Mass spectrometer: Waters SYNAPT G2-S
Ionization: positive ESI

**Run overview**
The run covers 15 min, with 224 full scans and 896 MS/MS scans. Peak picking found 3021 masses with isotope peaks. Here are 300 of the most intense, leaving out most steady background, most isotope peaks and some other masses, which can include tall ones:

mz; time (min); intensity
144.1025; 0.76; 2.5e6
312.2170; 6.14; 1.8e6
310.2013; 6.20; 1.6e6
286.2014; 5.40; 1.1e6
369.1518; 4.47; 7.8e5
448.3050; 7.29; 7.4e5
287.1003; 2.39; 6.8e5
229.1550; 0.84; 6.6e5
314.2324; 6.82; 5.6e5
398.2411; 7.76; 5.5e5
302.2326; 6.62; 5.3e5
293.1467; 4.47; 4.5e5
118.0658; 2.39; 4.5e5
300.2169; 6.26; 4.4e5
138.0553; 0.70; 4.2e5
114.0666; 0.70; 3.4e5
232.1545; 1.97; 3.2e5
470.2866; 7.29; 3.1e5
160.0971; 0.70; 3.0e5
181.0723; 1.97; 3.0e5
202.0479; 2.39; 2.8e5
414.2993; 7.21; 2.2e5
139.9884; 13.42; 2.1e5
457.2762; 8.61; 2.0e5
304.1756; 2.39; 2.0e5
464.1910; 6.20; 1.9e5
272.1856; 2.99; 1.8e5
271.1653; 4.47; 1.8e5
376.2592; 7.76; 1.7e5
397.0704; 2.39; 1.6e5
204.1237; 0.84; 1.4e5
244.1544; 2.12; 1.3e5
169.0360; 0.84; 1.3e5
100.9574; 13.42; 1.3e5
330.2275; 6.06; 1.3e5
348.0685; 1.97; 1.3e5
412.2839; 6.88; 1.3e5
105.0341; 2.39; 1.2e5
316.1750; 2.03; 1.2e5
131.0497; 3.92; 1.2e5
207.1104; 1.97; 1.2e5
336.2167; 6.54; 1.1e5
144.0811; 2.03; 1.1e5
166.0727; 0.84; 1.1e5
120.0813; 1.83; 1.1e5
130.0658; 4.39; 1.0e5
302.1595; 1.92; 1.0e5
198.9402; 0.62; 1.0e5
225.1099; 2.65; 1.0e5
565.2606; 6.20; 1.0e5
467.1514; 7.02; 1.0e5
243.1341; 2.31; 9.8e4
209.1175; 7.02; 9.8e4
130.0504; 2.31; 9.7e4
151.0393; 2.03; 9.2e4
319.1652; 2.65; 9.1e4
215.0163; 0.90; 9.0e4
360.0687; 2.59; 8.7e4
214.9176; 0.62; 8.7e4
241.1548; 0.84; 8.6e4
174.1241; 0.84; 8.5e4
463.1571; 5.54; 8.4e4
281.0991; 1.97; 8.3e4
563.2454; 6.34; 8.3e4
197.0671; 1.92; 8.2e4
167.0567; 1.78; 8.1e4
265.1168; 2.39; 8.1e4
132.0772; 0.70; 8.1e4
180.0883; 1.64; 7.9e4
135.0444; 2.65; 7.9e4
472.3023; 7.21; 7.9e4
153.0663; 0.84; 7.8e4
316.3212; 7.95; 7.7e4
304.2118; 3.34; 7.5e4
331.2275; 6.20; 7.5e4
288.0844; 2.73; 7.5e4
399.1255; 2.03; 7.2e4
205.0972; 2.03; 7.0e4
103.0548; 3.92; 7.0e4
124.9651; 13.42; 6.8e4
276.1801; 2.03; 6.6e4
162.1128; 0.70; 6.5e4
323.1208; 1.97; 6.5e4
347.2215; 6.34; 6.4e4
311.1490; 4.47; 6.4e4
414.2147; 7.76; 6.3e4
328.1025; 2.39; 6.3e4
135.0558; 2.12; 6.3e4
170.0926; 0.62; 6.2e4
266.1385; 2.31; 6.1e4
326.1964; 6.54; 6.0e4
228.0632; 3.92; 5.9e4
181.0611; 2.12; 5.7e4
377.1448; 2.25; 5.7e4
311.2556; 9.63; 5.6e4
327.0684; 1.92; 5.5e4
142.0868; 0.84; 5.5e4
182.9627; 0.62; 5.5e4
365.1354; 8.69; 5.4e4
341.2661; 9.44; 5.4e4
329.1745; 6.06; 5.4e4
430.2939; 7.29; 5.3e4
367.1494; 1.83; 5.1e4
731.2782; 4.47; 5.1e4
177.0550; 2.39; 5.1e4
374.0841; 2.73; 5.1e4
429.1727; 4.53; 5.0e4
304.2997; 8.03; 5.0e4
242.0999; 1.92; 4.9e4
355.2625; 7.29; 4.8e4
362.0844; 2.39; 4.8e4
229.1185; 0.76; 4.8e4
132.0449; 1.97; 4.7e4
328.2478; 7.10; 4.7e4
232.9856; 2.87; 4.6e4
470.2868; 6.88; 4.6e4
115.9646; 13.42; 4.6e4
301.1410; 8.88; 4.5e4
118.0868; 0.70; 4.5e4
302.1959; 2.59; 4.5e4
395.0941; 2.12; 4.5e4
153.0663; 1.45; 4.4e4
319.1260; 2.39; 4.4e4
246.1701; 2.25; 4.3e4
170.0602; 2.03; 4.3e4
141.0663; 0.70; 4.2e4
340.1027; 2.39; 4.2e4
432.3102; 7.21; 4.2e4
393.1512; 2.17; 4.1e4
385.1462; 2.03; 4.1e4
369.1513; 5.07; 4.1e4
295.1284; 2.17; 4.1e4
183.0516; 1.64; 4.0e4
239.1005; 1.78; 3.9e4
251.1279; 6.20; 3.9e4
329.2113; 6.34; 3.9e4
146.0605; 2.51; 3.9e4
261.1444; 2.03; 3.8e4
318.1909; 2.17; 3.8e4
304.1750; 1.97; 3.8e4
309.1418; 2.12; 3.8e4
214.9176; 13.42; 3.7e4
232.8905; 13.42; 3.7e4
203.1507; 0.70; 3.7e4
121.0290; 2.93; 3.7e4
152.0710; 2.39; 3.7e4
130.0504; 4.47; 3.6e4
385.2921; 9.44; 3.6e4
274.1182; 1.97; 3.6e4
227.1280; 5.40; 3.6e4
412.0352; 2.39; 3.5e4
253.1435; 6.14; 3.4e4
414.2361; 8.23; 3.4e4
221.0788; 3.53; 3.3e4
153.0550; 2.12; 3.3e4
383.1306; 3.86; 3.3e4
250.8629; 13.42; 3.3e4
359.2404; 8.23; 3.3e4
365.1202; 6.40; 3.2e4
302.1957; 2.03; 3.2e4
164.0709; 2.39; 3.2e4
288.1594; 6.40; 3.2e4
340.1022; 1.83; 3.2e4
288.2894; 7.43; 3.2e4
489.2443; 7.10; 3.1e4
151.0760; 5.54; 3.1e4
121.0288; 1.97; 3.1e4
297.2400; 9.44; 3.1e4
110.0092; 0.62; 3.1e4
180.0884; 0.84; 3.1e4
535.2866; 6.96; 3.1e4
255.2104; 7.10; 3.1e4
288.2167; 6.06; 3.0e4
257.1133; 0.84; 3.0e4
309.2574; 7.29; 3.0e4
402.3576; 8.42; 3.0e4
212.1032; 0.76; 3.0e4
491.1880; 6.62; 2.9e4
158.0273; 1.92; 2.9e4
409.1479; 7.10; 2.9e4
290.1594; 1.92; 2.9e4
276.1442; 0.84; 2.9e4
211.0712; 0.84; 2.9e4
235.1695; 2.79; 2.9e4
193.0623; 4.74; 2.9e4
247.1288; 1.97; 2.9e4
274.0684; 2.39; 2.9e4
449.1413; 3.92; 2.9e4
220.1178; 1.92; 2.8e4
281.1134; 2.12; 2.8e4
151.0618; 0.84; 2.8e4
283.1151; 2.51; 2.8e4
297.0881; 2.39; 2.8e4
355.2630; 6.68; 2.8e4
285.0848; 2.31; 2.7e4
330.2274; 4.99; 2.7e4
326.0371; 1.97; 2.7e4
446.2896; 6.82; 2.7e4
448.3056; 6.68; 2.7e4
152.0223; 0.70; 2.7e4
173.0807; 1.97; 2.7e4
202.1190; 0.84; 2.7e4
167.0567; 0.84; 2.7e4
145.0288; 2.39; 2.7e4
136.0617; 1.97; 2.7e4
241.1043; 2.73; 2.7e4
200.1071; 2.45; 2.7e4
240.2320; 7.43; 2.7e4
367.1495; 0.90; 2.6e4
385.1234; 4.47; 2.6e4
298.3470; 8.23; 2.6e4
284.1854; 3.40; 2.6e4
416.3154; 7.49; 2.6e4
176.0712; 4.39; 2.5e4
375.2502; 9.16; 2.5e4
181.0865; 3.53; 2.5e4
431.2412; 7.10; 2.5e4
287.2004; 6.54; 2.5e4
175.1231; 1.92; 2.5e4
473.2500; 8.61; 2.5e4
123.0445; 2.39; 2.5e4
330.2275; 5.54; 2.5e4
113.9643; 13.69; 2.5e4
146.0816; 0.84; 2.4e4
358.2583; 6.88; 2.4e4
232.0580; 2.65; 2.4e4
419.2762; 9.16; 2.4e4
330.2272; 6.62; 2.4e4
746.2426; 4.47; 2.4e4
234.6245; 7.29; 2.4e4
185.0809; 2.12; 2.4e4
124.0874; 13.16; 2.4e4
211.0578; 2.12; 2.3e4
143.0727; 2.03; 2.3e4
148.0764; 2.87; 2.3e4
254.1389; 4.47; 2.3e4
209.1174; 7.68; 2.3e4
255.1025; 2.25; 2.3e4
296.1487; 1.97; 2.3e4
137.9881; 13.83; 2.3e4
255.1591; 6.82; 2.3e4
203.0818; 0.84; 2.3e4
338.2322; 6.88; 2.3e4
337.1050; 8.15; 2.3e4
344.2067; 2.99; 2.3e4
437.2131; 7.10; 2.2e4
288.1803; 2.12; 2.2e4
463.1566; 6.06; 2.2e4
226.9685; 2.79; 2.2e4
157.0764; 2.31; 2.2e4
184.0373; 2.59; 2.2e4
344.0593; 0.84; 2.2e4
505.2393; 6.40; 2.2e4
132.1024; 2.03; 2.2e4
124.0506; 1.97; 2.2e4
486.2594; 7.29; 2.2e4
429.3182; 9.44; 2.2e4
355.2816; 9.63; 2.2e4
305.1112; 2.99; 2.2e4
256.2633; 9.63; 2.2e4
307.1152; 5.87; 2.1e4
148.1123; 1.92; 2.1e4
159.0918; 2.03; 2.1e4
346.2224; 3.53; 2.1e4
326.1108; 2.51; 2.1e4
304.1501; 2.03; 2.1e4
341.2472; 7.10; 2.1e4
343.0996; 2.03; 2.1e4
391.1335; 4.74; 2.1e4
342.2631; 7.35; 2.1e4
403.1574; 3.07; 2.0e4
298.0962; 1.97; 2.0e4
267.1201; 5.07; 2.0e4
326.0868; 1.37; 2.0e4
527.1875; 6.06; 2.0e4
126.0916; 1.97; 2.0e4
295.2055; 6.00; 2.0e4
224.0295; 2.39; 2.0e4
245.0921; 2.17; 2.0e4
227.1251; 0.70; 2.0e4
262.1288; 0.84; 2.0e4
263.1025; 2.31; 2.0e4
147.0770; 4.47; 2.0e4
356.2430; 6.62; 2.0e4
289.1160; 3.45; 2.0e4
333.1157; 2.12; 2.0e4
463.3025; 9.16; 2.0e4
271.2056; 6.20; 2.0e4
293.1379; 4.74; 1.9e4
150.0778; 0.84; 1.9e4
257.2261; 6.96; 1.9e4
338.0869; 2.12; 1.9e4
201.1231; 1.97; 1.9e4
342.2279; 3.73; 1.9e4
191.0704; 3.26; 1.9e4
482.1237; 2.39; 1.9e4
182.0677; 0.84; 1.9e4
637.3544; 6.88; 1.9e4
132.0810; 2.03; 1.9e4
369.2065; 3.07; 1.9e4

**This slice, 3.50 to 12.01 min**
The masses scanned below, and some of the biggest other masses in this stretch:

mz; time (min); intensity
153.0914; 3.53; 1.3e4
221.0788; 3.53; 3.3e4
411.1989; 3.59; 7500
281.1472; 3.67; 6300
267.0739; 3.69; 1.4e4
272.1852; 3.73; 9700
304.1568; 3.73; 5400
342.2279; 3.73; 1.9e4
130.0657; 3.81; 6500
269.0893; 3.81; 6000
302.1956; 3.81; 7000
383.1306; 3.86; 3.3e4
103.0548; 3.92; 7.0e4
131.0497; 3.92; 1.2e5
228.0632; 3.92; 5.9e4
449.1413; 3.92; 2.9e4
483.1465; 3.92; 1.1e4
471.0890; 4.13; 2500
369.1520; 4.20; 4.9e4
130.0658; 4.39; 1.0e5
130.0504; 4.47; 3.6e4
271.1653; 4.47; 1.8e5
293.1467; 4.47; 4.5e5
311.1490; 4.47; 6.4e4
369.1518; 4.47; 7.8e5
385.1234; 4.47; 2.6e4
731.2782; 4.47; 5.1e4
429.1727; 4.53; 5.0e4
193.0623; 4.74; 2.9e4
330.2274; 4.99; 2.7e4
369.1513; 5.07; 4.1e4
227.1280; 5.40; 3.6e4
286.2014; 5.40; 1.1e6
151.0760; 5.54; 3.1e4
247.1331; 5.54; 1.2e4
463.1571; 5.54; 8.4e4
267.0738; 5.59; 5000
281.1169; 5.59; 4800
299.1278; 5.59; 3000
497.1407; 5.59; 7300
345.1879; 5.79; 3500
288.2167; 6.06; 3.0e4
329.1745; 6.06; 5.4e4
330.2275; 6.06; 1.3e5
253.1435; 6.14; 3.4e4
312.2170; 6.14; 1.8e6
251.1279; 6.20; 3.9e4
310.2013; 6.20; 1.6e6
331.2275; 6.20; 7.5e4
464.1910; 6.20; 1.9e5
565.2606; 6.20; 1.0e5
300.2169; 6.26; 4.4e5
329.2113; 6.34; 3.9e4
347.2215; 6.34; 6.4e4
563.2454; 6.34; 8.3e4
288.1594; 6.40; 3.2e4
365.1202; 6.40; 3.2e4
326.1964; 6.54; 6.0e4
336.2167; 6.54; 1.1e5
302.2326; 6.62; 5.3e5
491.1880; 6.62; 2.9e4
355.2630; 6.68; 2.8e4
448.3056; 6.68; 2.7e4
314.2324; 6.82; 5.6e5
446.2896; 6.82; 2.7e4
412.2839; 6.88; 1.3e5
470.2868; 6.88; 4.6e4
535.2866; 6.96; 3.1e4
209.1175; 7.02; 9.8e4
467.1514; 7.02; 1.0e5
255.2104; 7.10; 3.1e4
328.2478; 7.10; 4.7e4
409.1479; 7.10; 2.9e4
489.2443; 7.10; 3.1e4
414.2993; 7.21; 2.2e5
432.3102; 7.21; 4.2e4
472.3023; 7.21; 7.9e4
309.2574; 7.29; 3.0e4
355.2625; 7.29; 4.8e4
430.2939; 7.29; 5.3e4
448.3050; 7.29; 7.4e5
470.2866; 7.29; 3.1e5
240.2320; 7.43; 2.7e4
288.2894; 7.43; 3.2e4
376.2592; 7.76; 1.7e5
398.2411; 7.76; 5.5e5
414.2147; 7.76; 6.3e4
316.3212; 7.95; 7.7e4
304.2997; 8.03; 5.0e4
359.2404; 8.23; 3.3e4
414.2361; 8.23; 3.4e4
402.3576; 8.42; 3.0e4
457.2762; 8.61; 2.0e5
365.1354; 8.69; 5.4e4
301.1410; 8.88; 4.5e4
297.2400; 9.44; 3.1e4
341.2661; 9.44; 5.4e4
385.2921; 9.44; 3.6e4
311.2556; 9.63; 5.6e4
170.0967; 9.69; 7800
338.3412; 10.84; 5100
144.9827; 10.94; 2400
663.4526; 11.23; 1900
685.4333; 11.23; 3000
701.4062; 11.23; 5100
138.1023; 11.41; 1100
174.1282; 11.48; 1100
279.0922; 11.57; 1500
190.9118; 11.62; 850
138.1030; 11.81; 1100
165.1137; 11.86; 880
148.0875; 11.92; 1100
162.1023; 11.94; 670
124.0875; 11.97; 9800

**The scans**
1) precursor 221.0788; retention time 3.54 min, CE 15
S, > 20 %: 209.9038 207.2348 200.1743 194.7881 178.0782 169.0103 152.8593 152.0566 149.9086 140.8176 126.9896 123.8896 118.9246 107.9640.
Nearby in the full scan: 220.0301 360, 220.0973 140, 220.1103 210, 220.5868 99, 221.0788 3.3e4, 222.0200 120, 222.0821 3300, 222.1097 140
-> Best ion formula, uncertain: C10H14NaO4+. This ion alone may not settle the call. Much of the strong signal is not assigned to this ion.

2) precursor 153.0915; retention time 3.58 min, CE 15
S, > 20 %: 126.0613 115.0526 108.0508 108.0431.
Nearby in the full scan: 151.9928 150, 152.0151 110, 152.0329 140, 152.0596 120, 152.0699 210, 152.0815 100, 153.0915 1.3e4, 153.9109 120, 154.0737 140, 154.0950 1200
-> Best ion formula, uncertain: C9H13O2+. This scan alone may not settle the call. Much of the strong signal is not assigned to this ion.

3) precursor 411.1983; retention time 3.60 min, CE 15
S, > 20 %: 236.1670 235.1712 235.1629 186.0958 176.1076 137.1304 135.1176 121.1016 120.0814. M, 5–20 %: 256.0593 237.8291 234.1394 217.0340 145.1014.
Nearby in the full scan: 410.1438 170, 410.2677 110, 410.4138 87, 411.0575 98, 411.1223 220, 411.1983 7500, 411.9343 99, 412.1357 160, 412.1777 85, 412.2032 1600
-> Fragments with one fitting formula: 145.1014 C11H13+, 135.1176 C10H15+, 121.1016 C9H13+, 120.0814 C8H10N+. Commonly read as 120.0814 (phenylalanine immonium), though other structures fit.

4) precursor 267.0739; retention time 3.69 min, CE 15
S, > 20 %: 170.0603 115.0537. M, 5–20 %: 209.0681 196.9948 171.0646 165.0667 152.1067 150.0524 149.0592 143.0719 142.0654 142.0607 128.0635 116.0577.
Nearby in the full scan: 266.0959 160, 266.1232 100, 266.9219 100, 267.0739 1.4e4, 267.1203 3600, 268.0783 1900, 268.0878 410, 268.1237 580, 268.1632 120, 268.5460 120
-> Best ion formula, uncertain: C13H12N2NaO3+. This scan alone may not settle the call.
Chance of each structure for C13H12N2O3 [M+Na]+:
2-[3-(1H-indol-2-yl)prop-2-enoylamino]acetic acid, O=C(O)CNC(=O)C=Cc1cc2ccccc2[nH]1 (11%)
Indolyl-3-acryloylglycine, O=C(O)CNC(=O)C=Cc1c[nH]c2ccccc12 (4%)
something else (85%)
Annotated peaks:
209.0681 C11H10N2NaO+
170.0603 C11H8NO+
149.0592 C9H9O2+
142.0654 C10H8N+
115.0537 C9H7+

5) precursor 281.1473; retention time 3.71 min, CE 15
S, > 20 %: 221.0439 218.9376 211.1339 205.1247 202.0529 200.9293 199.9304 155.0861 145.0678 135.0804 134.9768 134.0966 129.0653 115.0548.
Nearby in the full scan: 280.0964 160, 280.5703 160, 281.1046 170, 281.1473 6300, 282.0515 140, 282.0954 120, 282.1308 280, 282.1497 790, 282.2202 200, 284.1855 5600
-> Best ion formula, uncertain: C12H22N2NaO4+. This ion alone may not settle the call. Much of the strong signal is not assigned to this ion.

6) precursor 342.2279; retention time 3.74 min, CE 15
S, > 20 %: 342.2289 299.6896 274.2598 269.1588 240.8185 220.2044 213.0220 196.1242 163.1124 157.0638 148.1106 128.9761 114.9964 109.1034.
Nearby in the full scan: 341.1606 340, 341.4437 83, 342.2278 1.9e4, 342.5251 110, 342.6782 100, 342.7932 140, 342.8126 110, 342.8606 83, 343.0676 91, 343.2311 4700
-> Composition C18H32NO5+; not identified further. This scan alone may not settle the call. Much of the strong signal is not assigned to this ion.

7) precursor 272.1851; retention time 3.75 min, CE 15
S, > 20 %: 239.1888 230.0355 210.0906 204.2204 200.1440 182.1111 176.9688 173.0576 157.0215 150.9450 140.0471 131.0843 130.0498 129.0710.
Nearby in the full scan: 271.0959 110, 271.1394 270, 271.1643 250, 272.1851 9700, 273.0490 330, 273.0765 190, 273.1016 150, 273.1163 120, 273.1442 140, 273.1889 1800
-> Fragments with one fitting formula: 130.0498 C5H8NO3+.

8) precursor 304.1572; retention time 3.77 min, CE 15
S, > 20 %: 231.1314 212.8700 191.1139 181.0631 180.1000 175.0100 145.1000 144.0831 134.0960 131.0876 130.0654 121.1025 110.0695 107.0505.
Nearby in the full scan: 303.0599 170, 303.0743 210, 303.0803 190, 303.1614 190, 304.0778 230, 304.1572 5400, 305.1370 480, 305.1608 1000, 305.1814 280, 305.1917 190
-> Fragments with one fitting formula: 130.0654 C9H8N+, 121.1025 C9H13+. Commonly read as 130.0654 (indole methylene), though other structures fit.

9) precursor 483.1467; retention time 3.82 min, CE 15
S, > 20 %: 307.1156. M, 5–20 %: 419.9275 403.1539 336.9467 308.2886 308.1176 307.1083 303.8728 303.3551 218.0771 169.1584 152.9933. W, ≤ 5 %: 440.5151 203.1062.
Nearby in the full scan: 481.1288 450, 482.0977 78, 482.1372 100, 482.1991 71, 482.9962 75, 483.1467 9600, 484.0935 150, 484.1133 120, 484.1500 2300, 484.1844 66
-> Best ion formula, uncertain: C20H28NaO12+. This scan alone may not settle the call.
Annotated peaks:
307.1156 C14H20NaO6+
169.1584 C11H21O+

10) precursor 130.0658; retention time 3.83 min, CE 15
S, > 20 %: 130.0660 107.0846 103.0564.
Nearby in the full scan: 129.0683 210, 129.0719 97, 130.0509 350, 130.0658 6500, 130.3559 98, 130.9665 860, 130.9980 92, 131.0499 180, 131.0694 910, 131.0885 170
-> Composition C9H8N+; not identified further. This scan alone may not settle the call. Much of the strong signal is not assigned to this ion.

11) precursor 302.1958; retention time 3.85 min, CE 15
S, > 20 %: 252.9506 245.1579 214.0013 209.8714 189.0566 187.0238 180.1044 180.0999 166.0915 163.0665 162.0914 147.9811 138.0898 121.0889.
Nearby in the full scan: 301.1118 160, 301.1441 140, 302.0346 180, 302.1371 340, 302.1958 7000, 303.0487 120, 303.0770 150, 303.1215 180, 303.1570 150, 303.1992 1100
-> Best ion formula, uncertain: C15H28NO5+. This ion alone may not settle the call. Much of the strong signal is not assigned to this ion.

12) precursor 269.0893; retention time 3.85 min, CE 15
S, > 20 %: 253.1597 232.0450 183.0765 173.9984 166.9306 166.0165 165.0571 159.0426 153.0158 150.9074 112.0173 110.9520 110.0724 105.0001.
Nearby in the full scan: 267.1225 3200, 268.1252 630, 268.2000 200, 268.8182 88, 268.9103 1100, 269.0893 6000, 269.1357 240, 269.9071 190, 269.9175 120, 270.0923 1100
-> Best ion formula, uncertain: C13H14N2NaO3+. This ion alone may not settle the call. Much of the strong signal is not assigned to this ion.

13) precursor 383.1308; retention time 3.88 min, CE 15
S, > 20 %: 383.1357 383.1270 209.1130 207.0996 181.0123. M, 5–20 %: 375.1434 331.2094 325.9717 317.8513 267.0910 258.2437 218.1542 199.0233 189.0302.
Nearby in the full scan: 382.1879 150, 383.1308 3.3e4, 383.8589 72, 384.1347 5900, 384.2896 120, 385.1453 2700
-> Best ion formula, uncertain: C16H24NaO9+. This scan alone may not settle the call.

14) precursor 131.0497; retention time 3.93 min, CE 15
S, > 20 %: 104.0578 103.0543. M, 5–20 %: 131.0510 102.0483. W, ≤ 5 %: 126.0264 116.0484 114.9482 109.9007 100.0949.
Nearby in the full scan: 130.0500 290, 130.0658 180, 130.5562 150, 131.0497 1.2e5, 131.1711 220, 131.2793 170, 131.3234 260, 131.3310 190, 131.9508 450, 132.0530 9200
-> Composition C9H7O+; not identified further. This scan alone may not settle the call.
Annotated peaks:
103.0543 C8H7+

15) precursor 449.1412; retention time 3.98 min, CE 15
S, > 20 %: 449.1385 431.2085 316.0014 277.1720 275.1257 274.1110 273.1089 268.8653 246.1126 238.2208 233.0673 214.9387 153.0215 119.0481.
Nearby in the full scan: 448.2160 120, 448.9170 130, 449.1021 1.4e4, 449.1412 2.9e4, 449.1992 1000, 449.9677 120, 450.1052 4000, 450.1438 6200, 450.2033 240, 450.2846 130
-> Best ion formula, uncertain: C20H26NaO10+. This scan alone may not settle the call.

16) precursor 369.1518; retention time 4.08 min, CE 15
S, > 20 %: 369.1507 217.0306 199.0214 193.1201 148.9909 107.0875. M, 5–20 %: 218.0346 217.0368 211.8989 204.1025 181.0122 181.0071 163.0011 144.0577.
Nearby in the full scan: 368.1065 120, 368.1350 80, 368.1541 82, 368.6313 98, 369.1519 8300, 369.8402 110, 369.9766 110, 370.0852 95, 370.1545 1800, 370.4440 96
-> Best ion formula, uncertain: C16H26NaO8+. Much of the strong signal is not assigned to this ion.

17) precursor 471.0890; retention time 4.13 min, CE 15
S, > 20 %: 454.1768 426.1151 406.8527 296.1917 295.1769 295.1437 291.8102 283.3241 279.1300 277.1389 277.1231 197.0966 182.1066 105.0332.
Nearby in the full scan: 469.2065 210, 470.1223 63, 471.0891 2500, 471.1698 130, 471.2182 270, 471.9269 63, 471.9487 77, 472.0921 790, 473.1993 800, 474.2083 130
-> Best ion formula, uncertain: C21H20NaO11+. This ion alone may not settle the call. Much of the strong signal is not assigned to this ion.

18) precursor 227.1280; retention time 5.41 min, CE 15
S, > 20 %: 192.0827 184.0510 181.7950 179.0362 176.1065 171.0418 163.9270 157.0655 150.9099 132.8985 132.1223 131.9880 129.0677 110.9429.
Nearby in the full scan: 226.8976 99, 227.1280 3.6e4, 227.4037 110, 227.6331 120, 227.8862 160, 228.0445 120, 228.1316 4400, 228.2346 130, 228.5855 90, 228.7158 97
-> Best ion formula, uncertain: C12H19O4+. Possibly formed in the source. Much of the strong signal is not assigned to this ion.

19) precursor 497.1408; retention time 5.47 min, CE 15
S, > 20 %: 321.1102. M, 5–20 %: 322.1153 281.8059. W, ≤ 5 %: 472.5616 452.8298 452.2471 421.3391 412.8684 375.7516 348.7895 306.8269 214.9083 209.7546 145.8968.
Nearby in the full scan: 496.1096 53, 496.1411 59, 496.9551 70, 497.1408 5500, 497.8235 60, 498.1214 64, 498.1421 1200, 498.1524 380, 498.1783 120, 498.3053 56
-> Best ion formula, uncertain: C24H26NaO10+. This scan alone may not settle the call.
Annotated peaks:
321.1102 C18H18NaO4+

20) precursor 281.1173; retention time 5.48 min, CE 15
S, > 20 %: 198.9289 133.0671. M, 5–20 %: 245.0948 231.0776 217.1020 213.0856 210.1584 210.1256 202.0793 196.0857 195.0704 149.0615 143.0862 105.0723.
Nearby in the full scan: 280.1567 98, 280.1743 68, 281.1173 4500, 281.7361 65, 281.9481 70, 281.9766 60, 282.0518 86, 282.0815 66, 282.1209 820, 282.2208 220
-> Best ion formula, uncertain: C18H17O3+. Much of the strong signal is not assigned to this ion.

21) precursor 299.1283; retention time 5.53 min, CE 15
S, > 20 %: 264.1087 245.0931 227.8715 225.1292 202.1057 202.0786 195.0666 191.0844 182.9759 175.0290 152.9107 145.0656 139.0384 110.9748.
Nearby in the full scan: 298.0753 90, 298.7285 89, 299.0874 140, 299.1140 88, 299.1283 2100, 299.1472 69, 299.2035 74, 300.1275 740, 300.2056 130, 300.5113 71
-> Best ion formula, uncertain: C18H19O4+. Much of the strong signal is not assigned to this ion.

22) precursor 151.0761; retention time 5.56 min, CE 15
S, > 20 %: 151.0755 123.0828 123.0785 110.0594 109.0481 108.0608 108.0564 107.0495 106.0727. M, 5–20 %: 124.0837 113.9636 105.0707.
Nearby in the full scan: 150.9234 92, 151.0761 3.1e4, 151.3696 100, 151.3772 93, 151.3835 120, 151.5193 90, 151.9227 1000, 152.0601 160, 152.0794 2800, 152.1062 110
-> Composition C9H11O2+; not identified further. This scan alone may not settle the call.

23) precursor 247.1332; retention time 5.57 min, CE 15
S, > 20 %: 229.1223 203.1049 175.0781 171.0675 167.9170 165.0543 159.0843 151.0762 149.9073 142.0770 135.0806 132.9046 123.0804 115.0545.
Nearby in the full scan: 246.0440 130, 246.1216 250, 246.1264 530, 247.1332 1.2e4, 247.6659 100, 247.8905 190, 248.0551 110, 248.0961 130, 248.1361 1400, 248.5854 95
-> Best ion formula, uncertain: C15H19O3+.

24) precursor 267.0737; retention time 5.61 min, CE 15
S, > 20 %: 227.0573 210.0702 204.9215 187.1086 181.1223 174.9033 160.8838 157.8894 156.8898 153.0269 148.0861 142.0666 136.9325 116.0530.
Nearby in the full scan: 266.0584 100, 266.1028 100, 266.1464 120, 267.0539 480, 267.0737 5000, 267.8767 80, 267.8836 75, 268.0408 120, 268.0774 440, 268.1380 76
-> Best ion formula, uncertain: C13H12N2NaO3+. This scan alone may not settle the call. Much of the strong signal is not assigned to this ion.

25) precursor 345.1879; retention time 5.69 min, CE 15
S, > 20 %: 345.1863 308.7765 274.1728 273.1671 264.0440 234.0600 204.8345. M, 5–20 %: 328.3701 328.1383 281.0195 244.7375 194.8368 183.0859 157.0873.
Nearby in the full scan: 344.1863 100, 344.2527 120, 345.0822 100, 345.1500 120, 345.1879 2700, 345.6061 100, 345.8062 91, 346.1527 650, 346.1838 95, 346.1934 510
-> Composition C15H30NaO7+; not identified further. This scan alone may not settle the call.

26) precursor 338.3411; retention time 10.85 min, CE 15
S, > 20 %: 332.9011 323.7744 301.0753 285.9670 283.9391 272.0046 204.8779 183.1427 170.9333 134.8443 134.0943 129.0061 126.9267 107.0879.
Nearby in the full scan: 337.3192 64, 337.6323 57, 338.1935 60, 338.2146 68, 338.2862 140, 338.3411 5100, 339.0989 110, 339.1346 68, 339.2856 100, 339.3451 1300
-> Best ion formula, uncertain: C22H44NO+. This scan alone may not settle the call. Much of the strong signal is not assigned to this ion.

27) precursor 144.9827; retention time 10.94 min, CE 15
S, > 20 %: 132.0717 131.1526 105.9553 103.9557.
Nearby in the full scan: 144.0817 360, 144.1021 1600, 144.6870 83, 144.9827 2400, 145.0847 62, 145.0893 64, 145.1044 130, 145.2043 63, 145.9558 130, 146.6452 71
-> Best ion formula, uncertain: C5H2N2NaS+. This scan alone may not settle the call. Much of the strong signal is not assigned to this ion.

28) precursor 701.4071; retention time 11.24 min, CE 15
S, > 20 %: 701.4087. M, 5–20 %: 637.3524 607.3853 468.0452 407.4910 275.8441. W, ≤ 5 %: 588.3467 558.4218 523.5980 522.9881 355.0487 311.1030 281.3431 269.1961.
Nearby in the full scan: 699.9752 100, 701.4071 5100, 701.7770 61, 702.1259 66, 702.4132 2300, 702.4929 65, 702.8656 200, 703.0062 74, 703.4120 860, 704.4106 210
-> Best ion formula, uncertain: C42H63KO4P+. This ion alone may not settle the call.

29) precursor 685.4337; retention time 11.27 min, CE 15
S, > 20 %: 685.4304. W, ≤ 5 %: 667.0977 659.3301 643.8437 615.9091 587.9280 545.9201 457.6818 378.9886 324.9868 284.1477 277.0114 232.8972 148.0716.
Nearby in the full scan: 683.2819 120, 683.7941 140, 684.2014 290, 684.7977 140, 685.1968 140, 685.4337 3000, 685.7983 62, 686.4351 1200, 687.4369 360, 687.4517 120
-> Appears at about the same time as scan 28, and the two masses fit one molecule, C42H63O4P, as [M+K]+ there and [M+Na]+ here. The ion is then C42H63NaO4P+.

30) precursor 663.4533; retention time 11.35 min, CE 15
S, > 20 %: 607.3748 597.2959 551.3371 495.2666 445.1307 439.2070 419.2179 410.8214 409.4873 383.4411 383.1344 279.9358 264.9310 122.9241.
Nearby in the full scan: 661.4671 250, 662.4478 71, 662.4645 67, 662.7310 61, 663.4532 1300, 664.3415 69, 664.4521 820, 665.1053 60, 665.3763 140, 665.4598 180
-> Comes out with scan 28, and together they fit one molecule, C42H63O4P, as [M+K]+ there and [M+H]+ here. The ion is then C42H64O4P+.

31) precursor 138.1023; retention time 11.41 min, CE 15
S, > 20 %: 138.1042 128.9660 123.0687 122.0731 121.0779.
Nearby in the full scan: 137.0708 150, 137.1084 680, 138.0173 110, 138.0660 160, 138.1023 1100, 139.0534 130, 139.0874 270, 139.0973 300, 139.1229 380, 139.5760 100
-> Best ion formula, uncertain: C7H12N3+. Much of the strong signal is not assigned to this ion. The spectrum may be mixed.

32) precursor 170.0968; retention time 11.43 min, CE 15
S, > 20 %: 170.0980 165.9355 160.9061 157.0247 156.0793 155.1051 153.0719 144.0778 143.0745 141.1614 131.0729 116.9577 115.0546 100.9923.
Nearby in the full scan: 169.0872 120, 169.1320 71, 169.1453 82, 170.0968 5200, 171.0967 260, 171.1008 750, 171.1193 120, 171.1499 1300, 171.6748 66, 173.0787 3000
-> Best ion formula, uncertain: C12H12N+. This scan alone may not settle the call.

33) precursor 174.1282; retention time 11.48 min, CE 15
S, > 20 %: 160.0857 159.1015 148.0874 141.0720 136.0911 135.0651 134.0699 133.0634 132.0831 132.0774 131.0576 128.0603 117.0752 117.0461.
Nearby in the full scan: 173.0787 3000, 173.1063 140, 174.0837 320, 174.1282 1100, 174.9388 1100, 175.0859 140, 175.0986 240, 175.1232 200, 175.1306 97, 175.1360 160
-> Composition C12H16N+; not identified further. This scan alone may not settle the call. Much of the strong signal is not assigned to this ion. The spectrum may be mixed.

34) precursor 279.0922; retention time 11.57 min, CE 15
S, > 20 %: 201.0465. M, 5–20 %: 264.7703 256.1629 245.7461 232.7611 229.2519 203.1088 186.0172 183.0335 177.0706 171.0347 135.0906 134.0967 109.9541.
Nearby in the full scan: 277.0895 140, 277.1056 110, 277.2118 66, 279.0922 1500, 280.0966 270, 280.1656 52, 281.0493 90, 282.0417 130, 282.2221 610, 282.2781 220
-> Tentatively Triphenylphosphine oxide, O=P(c1ccccc1)(c1ccccc1)c1ccccc1 (C18H15OP, [M+H]+).
Chance of each structure for C18H15OP [M+H]+:
Triphenylphosphine oxide, O=P(c1ccccc1)(c1ccccc1)c1ccccc1 (61%)
4-diphenylphosphanylphenol, Oc1ccc(P(c2ccccc2)c2ccccc2)cc1 (4%)
2-diphenylphosphanylphenol, Oc1ccccc1P(c1ccccc1)c1ccccc1 (3%)
something else (32%)
Annotated peaks:
201.0465 C12H10OP+

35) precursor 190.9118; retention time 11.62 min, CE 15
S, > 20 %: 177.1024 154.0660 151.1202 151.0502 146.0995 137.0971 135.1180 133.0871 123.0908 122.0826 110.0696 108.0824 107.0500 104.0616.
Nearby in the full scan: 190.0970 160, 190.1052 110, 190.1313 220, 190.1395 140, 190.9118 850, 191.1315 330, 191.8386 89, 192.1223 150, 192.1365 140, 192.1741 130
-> No annotation. The spectrum may be mixed.

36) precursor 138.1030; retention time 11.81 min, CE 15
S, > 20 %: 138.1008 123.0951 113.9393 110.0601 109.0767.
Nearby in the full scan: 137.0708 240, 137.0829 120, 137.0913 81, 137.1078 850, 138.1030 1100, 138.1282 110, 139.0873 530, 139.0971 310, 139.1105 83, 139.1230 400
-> Best ion formula, uncertain: C7H12N3+. This scan alone may not settle the call. Much of the strong signal is not assigned to this ion. The spectrum may be mixed.

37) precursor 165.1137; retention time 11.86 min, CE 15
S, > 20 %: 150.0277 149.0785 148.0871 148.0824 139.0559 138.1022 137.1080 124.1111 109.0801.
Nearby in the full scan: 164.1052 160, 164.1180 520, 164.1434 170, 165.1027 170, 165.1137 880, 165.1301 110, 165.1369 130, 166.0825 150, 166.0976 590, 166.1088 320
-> Tentatively Azobisisobutyronitrile, CC(C)(C#N)N=NC(C)(C)C#N (C8H12N4, [M+H]+). Much of the strong signal is not assigned to this ion. The spectrum may be mixed.

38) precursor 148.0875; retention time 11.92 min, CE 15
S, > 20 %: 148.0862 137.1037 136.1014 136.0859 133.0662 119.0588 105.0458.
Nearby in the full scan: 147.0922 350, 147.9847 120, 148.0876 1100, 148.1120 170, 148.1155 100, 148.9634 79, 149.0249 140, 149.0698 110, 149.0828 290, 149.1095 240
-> Composition C8H10N3+; not identified further. This scan alone may not settle the call. Much of the strong signal is not assigned to this ion. The spectrum may be mixed.

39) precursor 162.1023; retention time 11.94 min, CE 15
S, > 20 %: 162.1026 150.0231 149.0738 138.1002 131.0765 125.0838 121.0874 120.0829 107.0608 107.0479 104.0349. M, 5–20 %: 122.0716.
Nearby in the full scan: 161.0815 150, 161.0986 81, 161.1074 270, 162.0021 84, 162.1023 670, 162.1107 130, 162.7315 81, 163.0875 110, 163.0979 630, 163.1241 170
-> Best ion formula, uncertain: C9H12N3+. This scan alone may not settle the call. Much of the strong signal is not assigned to this ion. The spectrum may be mixed.

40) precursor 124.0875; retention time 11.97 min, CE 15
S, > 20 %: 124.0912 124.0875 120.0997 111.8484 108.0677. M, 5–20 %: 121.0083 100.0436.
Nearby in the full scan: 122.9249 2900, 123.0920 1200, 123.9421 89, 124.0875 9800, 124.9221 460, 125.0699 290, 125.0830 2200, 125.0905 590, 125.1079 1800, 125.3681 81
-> Best ion formula, uncertain: C6H10N3+.

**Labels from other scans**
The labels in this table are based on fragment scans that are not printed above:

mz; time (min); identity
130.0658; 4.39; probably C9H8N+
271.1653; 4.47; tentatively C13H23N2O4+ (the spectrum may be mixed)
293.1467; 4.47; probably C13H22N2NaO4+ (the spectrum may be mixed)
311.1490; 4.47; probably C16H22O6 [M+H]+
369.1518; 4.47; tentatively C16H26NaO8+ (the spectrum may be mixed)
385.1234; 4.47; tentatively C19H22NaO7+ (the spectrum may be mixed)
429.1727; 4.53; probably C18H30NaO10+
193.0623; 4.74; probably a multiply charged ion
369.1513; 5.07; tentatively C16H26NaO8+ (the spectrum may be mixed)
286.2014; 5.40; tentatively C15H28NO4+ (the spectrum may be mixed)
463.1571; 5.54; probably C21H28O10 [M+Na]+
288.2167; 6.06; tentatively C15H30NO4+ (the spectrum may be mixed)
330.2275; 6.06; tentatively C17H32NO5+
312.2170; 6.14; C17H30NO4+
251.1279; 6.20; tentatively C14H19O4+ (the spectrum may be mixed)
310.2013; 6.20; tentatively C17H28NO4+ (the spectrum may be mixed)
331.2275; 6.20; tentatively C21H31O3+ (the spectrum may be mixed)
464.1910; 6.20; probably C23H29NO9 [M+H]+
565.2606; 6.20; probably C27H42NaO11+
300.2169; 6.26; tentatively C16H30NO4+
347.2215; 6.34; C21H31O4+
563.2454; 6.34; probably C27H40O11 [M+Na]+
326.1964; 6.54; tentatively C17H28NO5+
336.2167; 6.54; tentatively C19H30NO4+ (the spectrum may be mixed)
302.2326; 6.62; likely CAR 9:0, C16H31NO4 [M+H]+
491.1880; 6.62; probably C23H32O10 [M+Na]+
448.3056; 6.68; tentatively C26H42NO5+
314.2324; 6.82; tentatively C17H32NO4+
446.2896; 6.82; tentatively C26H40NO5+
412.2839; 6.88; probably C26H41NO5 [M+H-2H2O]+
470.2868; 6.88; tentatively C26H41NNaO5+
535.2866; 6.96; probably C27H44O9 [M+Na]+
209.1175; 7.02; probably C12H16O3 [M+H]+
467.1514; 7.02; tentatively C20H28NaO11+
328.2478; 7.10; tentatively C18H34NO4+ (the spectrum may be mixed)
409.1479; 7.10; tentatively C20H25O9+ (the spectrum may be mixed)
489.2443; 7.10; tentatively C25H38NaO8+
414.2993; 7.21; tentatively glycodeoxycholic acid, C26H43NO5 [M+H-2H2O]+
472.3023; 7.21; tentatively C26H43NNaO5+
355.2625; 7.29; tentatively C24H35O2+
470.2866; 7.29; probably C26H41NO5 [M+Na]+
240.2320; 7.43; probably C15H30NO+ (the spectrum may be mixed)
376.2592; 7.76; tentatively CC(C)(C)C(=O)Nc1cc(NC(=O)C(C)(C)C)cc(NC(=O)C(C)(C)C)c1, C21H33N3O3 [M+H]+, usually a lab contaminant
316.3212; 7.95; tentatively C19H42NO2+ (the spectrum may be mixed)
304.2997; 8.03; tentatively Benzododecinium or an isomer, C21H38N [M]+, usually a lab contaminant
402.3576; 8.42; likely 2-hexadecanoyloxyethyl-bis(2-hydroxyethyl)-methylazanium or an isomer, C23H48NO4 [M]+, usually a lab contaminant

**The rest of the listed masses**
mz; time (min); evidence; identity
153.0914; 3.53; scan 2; tentatively C9H13O2+ (the spectrum may be mixed)
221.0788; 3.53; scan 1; tentatively C10H14NaO4+ (the spectrum may be mixed)
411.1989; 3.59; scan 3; unknown
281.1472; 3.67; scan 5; tentatively C12H22N2NaO4+ (the spectrum may be mixed)
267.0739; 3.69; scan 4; tentatively C13H12N2NaO3+
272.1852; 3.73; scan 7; unknown
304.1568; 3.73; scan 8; unknown
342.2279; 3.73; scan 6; probably C18H32NO5+ (the spectrum may be mixed)
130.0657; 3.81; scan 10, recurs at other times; probably C9H8N+ (the spectrum may be mixed) (perhaps background, or a peak's tail)
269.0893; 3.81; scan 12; tentatively C13H14N2NaO3+ (the spectrum may be mixed)
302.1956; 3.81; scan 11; tentatively C15H28NO5+ (the spectrum may be mixed)
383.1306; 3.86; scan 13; tentatively C16H24NaO9+
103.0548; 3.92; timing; probably an in-source fragment of the molecule that gives 131.0497 (C9H7O+)
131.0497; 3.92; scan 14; probably C9H7O+
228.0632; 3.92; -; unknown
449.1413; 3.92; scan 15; tentatively C20H26NaO10+
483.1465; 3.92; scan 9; tentatively C20H28NaO12+
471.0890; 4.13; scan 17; tentatively C21H20NaO11+ (the spectrum may be mixed)
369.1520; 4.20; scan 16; tentatively C16H26NaO8+ (the spectrum may be mixed)
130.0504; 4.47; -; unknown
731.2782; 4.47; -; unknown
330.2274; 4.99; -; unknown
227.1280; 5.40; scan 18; tentatively C12H19O4+ (the spectrum may be mixed)
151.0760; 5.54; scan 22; probably C9H11O2+
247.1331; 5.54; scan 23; tentatively C15H19O3+
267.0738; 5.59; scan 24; tentatively C13H12N2NaO3+ (the spectrum may be mixed)
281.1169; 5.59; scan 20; tentatively C18H17O3+ (the spectrum may be mixed)
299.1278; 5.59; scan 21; tentatively C18H19O4+ (the spectrum may be mixed)
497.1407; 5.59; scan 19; tentatively C24H26NaO10+
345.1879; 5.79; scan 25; probably C15H30NaO7+
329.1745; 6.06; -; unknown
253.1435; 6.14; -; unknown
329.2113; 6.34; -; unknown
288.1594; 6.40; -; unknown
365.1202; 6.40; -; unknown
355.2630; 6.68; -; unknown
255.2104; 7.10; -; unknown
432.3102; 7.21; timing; probably [M+H-H2O]+ of the molecule that gives 414.2993 (tentatively glycodeoxycholic acid)
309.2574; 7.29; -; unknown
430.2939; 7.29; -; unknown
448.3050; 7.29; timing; probably [M+H]+ of the molecule that gives 470.2866 (C26H41NO5)
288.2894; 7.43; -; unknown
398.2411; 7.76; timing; probably [M+Na]+ of the molecule that gives 376.2592 (C21H33N3O3), usually a lab contaminant
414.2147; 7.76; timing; probably [M+K]+ of the molecule that gives 376.2592 (C21H33N3O3), usually a lab contaminant
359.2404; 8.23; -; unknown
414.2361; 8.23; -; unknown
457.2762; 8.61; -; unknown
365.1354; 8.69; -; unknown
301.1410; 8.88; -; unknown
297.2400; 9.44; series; likely a PEG-type polymer or detergent, in a series 44.026 Da apart in neutral mass
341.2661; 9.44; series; likely a PEG-type polymer or detergent, in a series 44.026 Da apart in neutral mass
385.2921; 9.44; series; likely a PEG-type polymer or detergent, in a series 44.026 Da apart in neutral mass
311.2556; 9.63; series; likely a PEG-type polymer or detergent, in a series 44.026 Da apart in neutral mass
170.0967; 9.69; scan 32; tentatively C12H12N+
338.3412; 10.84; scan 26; tentatively C22H44NO+ (the spectrum may be mixed)
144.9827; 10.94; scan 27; tentatively C5H2N2NaS+ (the spectrum may be mixed)
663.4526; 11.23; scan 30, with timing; probably [M+H]+ of the molecule that gives 701.4062 (tentatively C42H63O4P)
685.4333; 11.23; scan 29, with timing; probably [M+Na]+ of the molecule that gives 701.4062 (tentatively C42H63O4P)
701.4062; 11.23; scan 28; tentatively C42H63KO4P+, which with 663.4526 and 685.4333 fits [M+K]+ of C42H63O4P
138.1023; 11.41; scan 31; tentatively C7H12N3+ (the spectrum may be mixed)
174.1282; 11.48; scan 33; probably C12H16N+ (the spectrum may be mixed)
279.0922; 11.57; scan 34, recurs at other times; tentatively Triphenylphosphine oxide, C18H15OP [M+H]+, usually a lab contaminant (perhaps background, or a peak's tail)
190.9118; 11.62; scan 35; unknown
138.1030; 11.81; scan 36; tentatively C7H12N3+ (the spectrum may be mixed)
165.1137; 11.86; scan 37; tentatively Azobisisobutyronitrile, C8H12N4 [M+H]+ (the spectrum may be mixed), usually a lab contaminant
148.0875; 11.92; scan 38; probably C8H10N3+ (the spectrum may be mixed)
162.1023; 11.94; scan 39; tentatively C9H12N3+ (the spectrum may be mixed)
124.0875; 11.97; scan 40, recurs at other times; tentatively C6H10N3+ (perhaps background, or a peak's tail)

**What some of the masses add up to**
- At 7.21 min, 2 masses probably come from one molecule, tentatively glycodeoxycholic acid (C26H43NO5): 414.2993 [M+H-2H2O]+ and 432.3102 [M+H-H2O]+.
- At 7.29 min, 2 masses probably come from one molecule, C26H41NO5: 470.2866 [M+Na]+ and 448.3050 [M+H]+.
- At 7.76 min, 3 masses probably come from one molecule, tentatively CC(C)(C)C(=O)Nc1cc(NC(=O)C(C)(C)C)cc(NC(=O)C(C)(C)C)c1 (C21H33N3O3), usually a lab contaminant: 376.2592 [M+H]+, 398.2411 [M+Na]+ and 414.2147 [M+K]+.
- At 11.23 min, 3 masses probably come from one molecule, C42H63O4P: 701.4062 [M+K]+, 663.4526 [M+H]+ and 685.4333 [M+Na]+.